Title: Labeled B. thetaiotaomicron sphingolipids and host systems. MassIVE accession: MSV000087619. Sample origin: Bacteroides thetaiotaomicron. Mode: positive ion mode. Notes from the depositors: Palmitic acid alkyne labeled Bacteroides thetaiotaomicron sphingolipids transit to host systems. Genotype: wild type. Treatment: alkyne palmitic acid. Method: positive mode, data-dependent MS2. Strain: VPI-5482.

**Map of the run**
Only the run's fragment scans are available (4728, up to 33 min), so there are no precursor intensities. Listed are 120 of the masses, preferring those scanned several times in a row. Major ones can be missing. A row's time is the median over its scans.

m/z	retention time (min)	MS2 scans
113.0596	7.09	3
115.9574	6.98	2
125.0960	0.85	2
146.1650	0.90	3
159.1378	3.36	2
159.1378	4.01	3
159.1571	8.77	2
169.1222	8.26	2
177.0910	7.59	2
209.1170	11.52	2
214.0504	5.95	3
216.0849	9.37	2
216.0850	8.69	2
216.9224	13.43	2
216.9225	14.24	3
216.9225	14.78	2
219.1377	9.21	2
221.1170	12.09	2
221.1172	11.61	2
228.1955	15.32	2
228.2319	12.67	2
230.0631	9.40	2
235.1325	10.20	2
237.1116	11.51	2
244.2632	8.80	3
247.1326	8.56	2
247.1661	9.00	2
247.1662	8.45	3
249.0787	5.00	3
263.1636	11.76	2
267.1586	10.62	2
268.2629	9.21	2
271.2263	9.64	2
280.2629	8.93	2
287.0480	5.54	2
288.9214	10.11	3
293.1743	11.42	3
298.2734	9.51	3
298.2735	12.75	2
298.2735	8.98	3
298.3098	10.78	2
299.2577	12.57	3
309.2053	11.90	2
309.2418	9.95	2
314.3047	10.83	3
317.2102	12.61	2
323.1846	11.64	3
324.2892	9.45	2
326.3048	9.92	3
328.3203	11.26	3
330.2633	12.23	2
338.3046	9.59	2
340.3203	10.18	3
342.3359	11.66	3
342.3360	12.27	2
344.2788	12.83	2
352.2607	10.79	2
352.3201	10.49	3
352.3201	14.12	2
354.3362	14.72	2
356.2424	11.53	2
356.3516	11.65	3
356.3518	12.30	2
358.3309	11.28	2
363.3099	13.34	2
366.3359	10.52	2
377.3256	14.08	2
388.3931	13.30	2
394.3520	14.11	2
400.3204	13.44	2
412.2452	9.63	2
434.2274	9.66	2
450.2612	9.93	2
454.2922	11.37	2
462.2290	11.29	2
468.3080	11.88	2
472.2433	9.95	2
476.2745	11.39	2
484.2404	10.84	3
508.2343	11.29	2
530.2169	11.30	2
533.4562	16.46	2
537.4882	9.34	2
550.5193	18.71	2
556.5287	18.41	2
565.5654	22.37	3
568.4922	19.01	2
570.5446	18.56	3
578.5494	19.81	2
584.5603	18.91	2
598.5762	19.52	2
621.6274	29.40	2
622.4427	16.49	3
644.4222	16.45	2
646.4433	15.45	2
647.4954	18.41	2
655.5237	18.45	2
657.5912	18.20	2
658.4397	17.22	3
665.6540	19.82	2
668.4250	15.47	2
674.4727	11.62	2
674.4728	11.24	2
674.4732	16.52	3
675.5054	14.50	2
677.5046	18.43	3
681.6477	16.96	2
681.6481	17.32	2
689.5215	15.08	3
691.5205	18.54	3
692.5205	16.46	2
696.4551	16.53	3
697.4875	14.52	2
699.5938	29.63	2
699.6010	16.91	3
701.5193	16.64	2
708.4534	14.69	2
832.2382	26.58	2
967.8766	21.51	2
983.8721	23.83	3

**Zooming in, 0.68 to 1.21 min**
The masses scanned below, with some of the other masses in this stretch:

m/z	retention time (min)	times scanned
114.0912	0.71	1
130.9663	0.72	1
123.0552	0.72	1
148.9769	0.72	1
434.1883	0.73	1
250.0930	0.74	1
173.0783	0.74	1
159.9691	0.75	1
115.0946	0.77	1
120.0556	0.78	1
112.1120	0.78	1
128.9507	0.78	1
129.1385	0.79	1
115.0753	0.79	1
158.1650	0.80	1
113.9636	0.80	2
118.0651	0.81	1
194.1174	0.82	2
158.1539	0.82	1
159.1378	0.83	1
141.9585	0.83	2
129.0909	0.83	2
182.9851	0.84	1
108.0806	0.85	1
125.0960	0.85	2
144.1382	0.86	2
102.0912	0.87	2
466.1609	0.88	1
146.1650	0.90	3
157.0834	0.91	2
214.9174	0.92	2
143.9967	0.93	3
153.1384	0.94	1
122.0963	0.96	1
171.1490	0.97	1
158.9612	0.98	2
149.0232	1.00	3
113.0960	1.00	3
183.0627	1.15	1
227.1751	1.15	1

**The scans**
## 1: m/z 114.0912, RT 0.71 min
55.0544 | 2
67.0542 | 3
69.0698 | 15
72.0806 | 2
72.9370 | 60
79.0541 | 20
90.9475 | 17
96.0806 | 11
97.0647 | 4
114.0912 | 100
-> Likely formula C6H11NO ([M+H]+, ion C6H12NO+).

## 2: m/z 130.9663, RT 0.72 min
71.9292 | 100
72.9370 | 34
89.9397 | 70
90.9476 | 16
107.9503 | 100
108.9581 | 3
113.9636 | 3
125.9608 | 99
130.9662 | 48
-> Likely inorganic or metal-containing ion.

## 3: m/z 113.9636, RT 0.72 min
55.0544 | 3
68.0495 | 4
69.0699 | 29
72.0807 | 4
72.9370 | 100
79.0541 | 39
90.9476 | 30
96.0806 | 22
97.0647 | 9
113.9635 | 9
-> Probably not a sample metabolite as such: iron adduct ion, FeC2H4NO+.

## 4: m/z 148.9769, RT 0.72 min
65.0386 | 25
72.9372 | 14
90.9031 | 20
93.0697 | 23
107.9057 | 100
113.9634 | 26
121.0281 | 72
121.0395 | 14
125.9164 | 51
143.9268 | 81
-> Not annotated.

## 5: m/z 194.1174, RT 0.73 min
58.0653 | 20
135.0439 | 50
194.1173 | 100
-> [M]+ of C11H16NO2; a weak lead is (4-carboxyphenyl)methyl-trimethylazanium, C[N+](C)(C)Cc1ccc(C(=O)O)cc1 or something close to it.
Peaks:
58.0653: C3H8N+ (loss of C8H8O2)
135.0439: C8H7O2+ (loss of C3H9N)
194.1173: C11H16NO2+ (precursor)
Candidates for C11H16NO2 [M]+, with the chance of each:
(4-carboxyphenyl)methyl-trimethylazanium, C[N+](C)(C)Cc1ccc(C(=O)O)cc1 35%
(3-carboxyphenyl)methyl-trimethylazanium, C[N+](C)(C)Cc1cccc(C(=O)O)c1 6%
other 59%

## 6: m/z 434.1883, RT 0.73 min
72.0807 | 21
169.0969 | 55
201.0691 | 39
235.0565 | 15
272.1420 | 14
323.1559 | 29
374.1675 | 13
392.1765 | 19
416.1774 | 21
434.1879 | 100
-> Likely formula C17H31N5O4S2 ([M+H]+, ion C17H32N5O4S2+).
Peaks:
72.0807: C4H10N+
169.0969: C8H13N2O2+
272.1420: C12H22N3O2S+ (loss of C5H10N2O2S)
323.1559: C12H27N4O2S2+ (loss of C5H5NO2)
374.1675: C15H28N5O2S2+ (loss of C2H4O2)
416.1774: C17H30N5O3S2+ (loss of H2O)
434.1879: C17H32N5O4S2+ (precursor)

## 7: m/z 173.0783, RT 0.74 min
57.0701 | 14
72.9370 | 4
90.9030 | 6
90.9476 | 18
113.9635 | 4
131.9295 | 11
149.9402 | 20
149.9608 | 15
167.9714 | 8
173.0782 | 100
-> Fragments with one fitting formula: 57.0701 C4H9+.

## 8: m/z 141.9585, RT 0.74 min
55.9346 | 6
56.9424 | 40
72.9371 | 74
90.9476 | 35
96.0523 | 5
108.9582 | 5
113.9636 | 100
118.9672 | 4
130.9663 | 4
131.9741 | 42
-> Likely inorganic or metal-containing ion.

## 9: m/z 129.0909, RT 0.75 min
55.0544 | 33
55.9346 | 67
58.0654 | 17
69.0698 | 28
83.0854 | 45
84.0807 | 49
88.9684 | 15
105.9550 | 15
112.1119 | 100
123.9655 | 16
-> Mass differences fit CH2O2 to 83.0854, C2H4O2 to 69.0698. Fragments with one fitting formula: 84.0807 C5H10N+, 83.0854 C6H11+, 69.0698 C5H9+, 58.0654 C3H8N+, 55.0544 C4H7+.

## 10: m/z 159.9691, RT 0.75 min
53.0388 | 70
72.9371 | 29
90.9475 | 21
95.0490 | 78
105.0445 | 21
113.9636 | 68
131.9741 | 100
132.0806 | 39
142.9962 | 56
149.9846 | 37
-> Mass differences fit CO to 131.9741, CH2O2 to 113.9636.

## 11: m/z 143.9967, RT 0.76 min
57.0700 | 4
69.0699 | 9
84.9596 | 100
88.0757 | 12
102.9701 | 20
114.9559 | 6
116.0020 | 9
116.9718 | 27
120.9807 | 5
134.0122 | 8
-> Likely inorganic or metal-containing ion.

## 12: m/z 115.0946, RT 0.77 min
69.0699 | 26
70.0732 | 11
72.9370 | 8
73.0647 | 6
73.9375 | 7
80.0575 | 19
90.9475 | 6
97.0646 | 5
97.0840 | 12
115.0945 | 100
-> Tentative composition C6H12NO+. What was isolated is the M+1 isotope of that ion.

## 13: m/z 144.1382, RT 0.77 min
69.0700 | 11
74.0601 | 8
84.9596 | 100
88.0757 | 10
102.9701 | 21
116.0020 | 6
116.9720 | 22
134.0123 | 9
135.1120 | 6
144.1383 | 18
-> Likely formula C8H17NO ([M+H]+, ion C8H18NO+). Much of the strong signal is not assigned to this ion.

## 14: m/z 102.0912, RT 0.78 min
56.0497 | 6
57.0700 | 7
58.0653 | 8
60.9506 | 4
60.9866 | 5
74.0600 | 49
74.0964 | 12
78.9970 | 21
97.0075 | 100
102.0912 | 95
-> Composition C5H12NO+; not identified further.

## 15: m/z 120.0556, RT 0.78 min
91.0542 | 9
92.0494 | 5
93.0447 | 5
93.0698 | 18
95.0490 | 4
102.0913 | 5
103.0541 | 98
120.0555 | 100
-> Composition C6H6N3+; not identified further.

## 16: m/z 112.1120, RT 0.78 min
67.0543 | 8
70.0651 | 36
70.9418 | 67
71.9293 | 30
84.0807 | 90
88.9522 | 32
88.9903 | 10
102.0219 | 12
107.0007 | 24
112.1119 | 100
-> Composition C7H14N+; not identified further.

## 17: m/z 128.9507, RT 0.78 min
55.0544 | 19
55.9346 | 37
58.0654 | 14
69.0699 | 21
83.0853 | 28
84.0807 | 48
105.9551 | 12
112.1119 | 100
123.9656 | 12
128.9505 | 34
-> No annotation.

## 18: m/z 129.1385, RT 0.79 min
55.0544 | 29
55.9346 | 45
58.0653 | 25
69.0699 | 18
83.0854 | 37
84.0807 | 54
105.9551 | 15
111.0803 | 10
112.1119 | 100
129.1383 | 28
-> Likely formula C7H16N2 ([M+H]+, ion C7H17N2+).
Peaks:
55.0544: C4H7+ (loss of C3H10N2)
58.0653: C3H8N+ (loss of C4H9N)
69.0699: C5H9+ (loss of C2H8N2)
83.0854: C6H11+ (loss of CH6N2)
84.0807: C5H10N+ (loss of C2H7N)
112.1119: C7H14N+ (loss of NH3)
129.1383: C7H17N2+ (precursor)
Candidates for C7H16N2 [M+H]+, with the chance of each:
N'-(cyclopropylmethyl)propane-1,3-diamine, NCCCNCC1CC1 14%
N'-[(E)-but-2-enyl]propane-1,3-diamine, CC=CCNCCCN 8%
other 78%

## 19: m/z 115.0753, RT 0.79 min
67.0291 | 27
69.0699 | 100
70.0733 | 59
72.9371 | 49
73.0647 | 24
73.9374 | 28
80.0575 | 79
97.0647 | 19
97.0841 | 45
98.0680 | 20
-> Likely formula C6H10O2 ([M+H]+, ion C6H11O2+).

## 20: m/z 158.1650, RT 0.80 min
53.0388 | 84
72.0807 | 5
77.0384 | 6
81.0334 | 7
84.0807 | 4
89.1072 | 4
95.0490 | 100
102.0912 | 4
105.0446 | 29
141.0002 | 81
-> Tentative composition C8H20N3+. The call may need more than this one scan. Much of the strong signal is not assigned to this ion.

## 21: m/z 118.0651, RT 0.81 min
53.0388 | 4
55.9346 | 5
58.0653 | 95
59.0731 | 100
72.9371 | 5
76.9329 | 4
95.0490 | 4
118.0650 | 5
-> Composition C8H8N+; not identified further.

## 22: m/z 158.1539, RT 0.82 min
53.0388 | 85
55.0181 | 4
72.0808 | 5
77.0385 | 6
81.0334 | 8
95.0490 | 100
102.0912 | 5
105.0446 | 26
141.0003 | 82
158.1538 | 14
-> Tentative composition C9H20NO+. Much of the strong signal is not assigned to this ion.

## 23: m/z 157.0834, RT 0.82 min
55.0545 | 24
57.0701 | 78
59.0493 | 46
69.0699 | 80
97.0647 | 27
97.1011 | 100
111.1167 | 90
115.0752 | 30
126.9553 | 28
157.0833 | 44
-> Tentative composition C6H14NaO3+. The call may need more than this one scan.
Peaks:
55.0545: C4H7+
57.0701: C4H9+ (loss of C2H5NaO3)
59.0493: C3H7O+ (loss of C3H7NaO2)
69.0699: C5H9+
97.0647: C6H9O+
115.0752: C6H11O2+
157.0833: C6H14NaO3+ (precursor)

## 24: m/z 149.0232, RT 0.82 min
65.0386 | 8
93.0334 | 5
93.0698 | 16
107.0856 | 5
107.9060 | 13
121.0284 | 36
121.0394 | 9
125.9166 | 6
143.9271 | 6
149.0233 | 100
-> Composition C8H5O3+; not identified further.

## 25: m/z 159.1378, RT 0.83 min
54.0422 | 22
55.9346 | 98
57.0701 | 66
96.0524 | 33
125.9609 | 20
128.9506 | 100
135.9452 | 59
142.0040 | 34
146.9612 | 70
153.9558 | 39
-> Likely inorganic or metal-containing ion.

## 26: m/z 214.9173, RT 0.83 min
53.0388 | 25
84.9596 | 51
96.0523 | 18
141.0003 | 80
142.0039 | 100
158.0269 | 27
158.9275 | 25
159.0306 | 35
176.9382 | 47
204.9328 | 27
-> Unknown.

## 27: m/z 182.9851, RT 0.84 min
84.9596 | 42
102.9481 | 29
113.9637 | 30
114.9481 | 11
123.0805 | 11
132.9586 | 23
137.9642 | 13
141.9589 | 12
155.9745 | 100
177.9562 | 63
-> Likely inorganic or metal-containing ion.

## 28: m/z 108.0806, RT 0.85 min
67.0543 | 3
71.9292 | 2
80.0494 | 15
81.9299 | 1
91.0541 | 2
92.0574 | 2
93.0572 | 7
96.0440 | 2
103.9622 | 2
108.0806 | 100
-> Likely formula C7H9N ([M+H]+, ion C7H10N+).
Peaks:
67.0543: C5H7+ (loss of C2H3N)
80.0494: C5H6N+ (loss of C2H4)
91.0541: C7H7+ (loss of NH3)
93.0572: C6H7N+•
108.0806: C7H10N+ (precursor)
Candidates for C7H9N [M+H]+, with the chance of each:
3-ethylpyridine, CCc1cccnc1 31%
2-ethylpyridine, CCc1ccccn1 10%
4-Methylaniline, Cc1ccc(N)cc1 5%
4-ethylpyridine, CCc1ccncc1 4%
o-Toluidine, Cc1ccccc1N 3%
other 47%

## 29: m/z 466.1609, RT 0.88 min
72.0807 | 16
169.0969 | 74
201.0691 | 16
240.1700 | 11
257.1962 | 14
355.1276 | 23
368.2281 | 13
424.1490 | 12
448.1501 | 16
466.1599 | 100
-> Mass differences fit H2O to 448.1501, C2H2O to 424.1490. Fragments with one fitting formula: 169.0969 C8H13N2O2+, 72.0807 C4H10N+.

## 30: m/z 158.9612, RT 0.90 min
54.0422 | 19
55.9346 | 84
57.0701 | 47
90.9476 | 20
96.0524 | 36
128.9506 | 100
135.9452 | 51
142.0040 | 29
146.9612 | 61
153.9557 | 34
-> Likely inorganic or metal-containing ion.

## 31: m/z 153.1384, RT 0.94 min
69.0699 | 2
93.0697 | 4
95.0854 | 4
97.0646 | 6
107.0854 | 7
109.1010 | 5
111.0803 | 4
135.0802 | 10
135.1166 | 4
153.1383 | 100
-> Tentative composition C9H17N2+.

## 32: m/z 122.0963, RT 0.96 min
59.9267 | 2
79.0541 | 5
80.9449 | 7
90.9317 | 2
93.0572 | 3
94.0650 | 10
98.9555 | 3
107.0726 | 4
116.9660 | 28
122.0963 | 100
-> Likely formula C8H11N ([M+H]+, ion C8H12N+).

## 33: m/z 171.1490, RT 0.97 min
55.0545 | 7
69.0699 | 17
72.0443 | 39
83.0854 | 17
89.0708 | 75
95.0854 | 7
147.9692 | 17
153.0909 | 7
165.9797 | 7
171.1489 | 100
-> [M+H]+ of C9H18N2O; a weak lead is 3-Cyclohexyl-1,1-dimethylurea, CN(C)C(=O)NC1CCCCC1 or something close to it.
Peaks:
55.0545: C4H7+ (loss of C5H12N2O)
69.0699: C5H9+ (loss of C4H10N2O)
72.0443: C3H6NO+ (loss of C6H13N)
83.0854: C6H11+ (loss of C3H8N2O)
89.0708: C3H9N2O+ (loss of C6H10)
95.0854: C7H11+ (loss of C2H8N2O)
171.1489: C9H19N2O+ (precursor)
Candidates for C9H18N2O [M+H]+, with the chance of each:
3-Cyclohexyl-1,1-dimethylurea, CN(C)C(=O)NC1CCCCC1 30%
other 70%

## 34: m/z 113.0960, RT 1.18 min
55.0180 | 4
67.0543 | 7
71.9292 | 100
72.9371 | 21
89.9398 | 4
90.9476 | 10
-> Likely formula C7H12O ([M+H]+, ion C7H13O+). Much of the strong signal is not assigned to this ion.

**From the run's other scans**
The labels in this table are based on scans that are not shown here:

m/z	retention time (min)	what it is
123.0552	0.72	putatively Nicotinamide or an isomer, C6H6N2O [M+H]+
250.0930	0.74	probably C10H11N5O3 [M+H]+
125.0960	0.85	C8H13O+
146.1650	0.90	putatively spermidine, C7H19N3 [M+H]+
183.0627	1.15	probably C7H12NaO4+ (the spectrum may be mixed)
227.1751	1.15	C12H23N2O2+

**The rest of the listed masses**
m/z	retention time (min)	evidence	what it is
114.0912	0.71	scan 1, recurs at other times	probably C6H11NO [M+H]+ (perhaps background, or a peak's tail)
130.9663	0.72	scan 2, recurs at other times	probably an inorganic or metal-containing ion (perhaps background, or a peak's tail)
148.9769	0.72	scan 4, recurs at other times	unknown (perhaps background, or a peak's tail)
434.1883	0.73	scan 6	probably C17H31N5O4S2 [M+H]+
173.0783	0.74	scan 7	unknown
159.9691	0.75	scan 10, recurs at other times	unknown (perhaps background, or a peak's tail)
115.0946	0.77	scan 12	perhaps an isotope peak of C6H12NO+
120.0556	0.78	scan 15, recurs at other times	probably C6H6N3+ (perhaps background, or a peak's tail)
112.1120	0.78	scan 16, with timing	probably [M+H-NH3]+ of the molecule that gives 129.1385 (C7H16N2)
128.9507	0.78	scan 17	unknown
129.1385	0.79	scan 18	probably C7H16N2 [M+H]+
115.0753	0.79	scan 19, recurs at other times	probably C6H10O2 [M+H]+ (perhaps background, or a peak's tail)
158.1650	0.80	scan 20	tentatively C8H20N3+ (the spectrum may be mixed)
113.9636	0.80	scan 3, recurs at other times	probably an iron adduct ion (perhaps background, or a peak's tail)
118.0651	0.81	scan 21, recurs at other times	probably C8H8N+ (perhaps background, or a peak's tail)
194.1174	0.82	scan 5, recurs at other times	tentatively (4-carboxyphenyl)methyl-trimethylazanium or an isomer, C11H16NO2 [M]+, usually a lab contaminant (perhaps background, or a peak's tail)
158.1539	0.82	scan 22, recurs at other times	tentatively C9H20NO+ (the spectrum may be mixed) (perhaps background, or a peak's tail)
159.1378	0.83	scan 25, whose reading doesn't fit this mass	unknown
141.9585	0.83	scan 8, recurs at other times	probably an inorganic or metal-containing ion (perhaps background, or a peak's tail)
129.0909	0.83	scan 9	unknown
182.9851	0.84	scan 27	probably an inorganic or metal-containing ion
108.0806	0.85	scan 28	probably C7H9N [M+H]+
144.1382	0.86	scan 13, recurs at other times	probably C8H17NO [M+H]+ (the spectrum may be mixed) (perhaps background, or a peak's tail)
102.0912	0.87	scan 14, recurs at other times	probably C5H12NO+ (perhaps background, or a peak's tail)
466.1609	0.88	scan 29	unknown
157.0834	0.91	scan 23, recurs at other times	tentatively C6H14NaO3+ (perhaps background, or a peak's tail)
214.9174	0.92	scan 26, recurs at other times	unknown (perhaps background, or a peak's tail)
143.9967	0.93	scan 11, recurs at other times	probably an inorganic or metal-containing ion (perhaps background, or a peak's tail)
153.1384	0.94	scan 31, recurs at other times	tentatively C9H17N2+ (perhaps background, or a peak's tail)
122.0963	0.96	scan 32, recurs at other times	probably C8H11N [M+H]+ (perhaps background, or a peak's tail)
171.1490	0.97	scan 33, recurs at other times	tentatively 3-Cyclohexyl-1,1-dimethylurea or an isomer, C9H18N2O [M+H]+ (perhaps background, or a peak's tail)
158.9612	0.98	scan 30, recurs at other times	probably an inorganic or metal-containing ion (perhaps background, or a peak's tail)
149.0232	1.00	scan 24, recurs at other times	probably C8H5O3+ (perhaps background, or a peak's tail)
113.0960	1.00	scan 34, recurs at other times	probably C7H12O [M+H]+ (the spectrum may be mixed) (perhaps background, or a peak's tail)

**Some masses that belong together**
- At 0.79 min, 2 masses probably come from one molecule, C7H16N2: 129.1385 [M+H]+ and 112.1120 [M+H-NH3]+.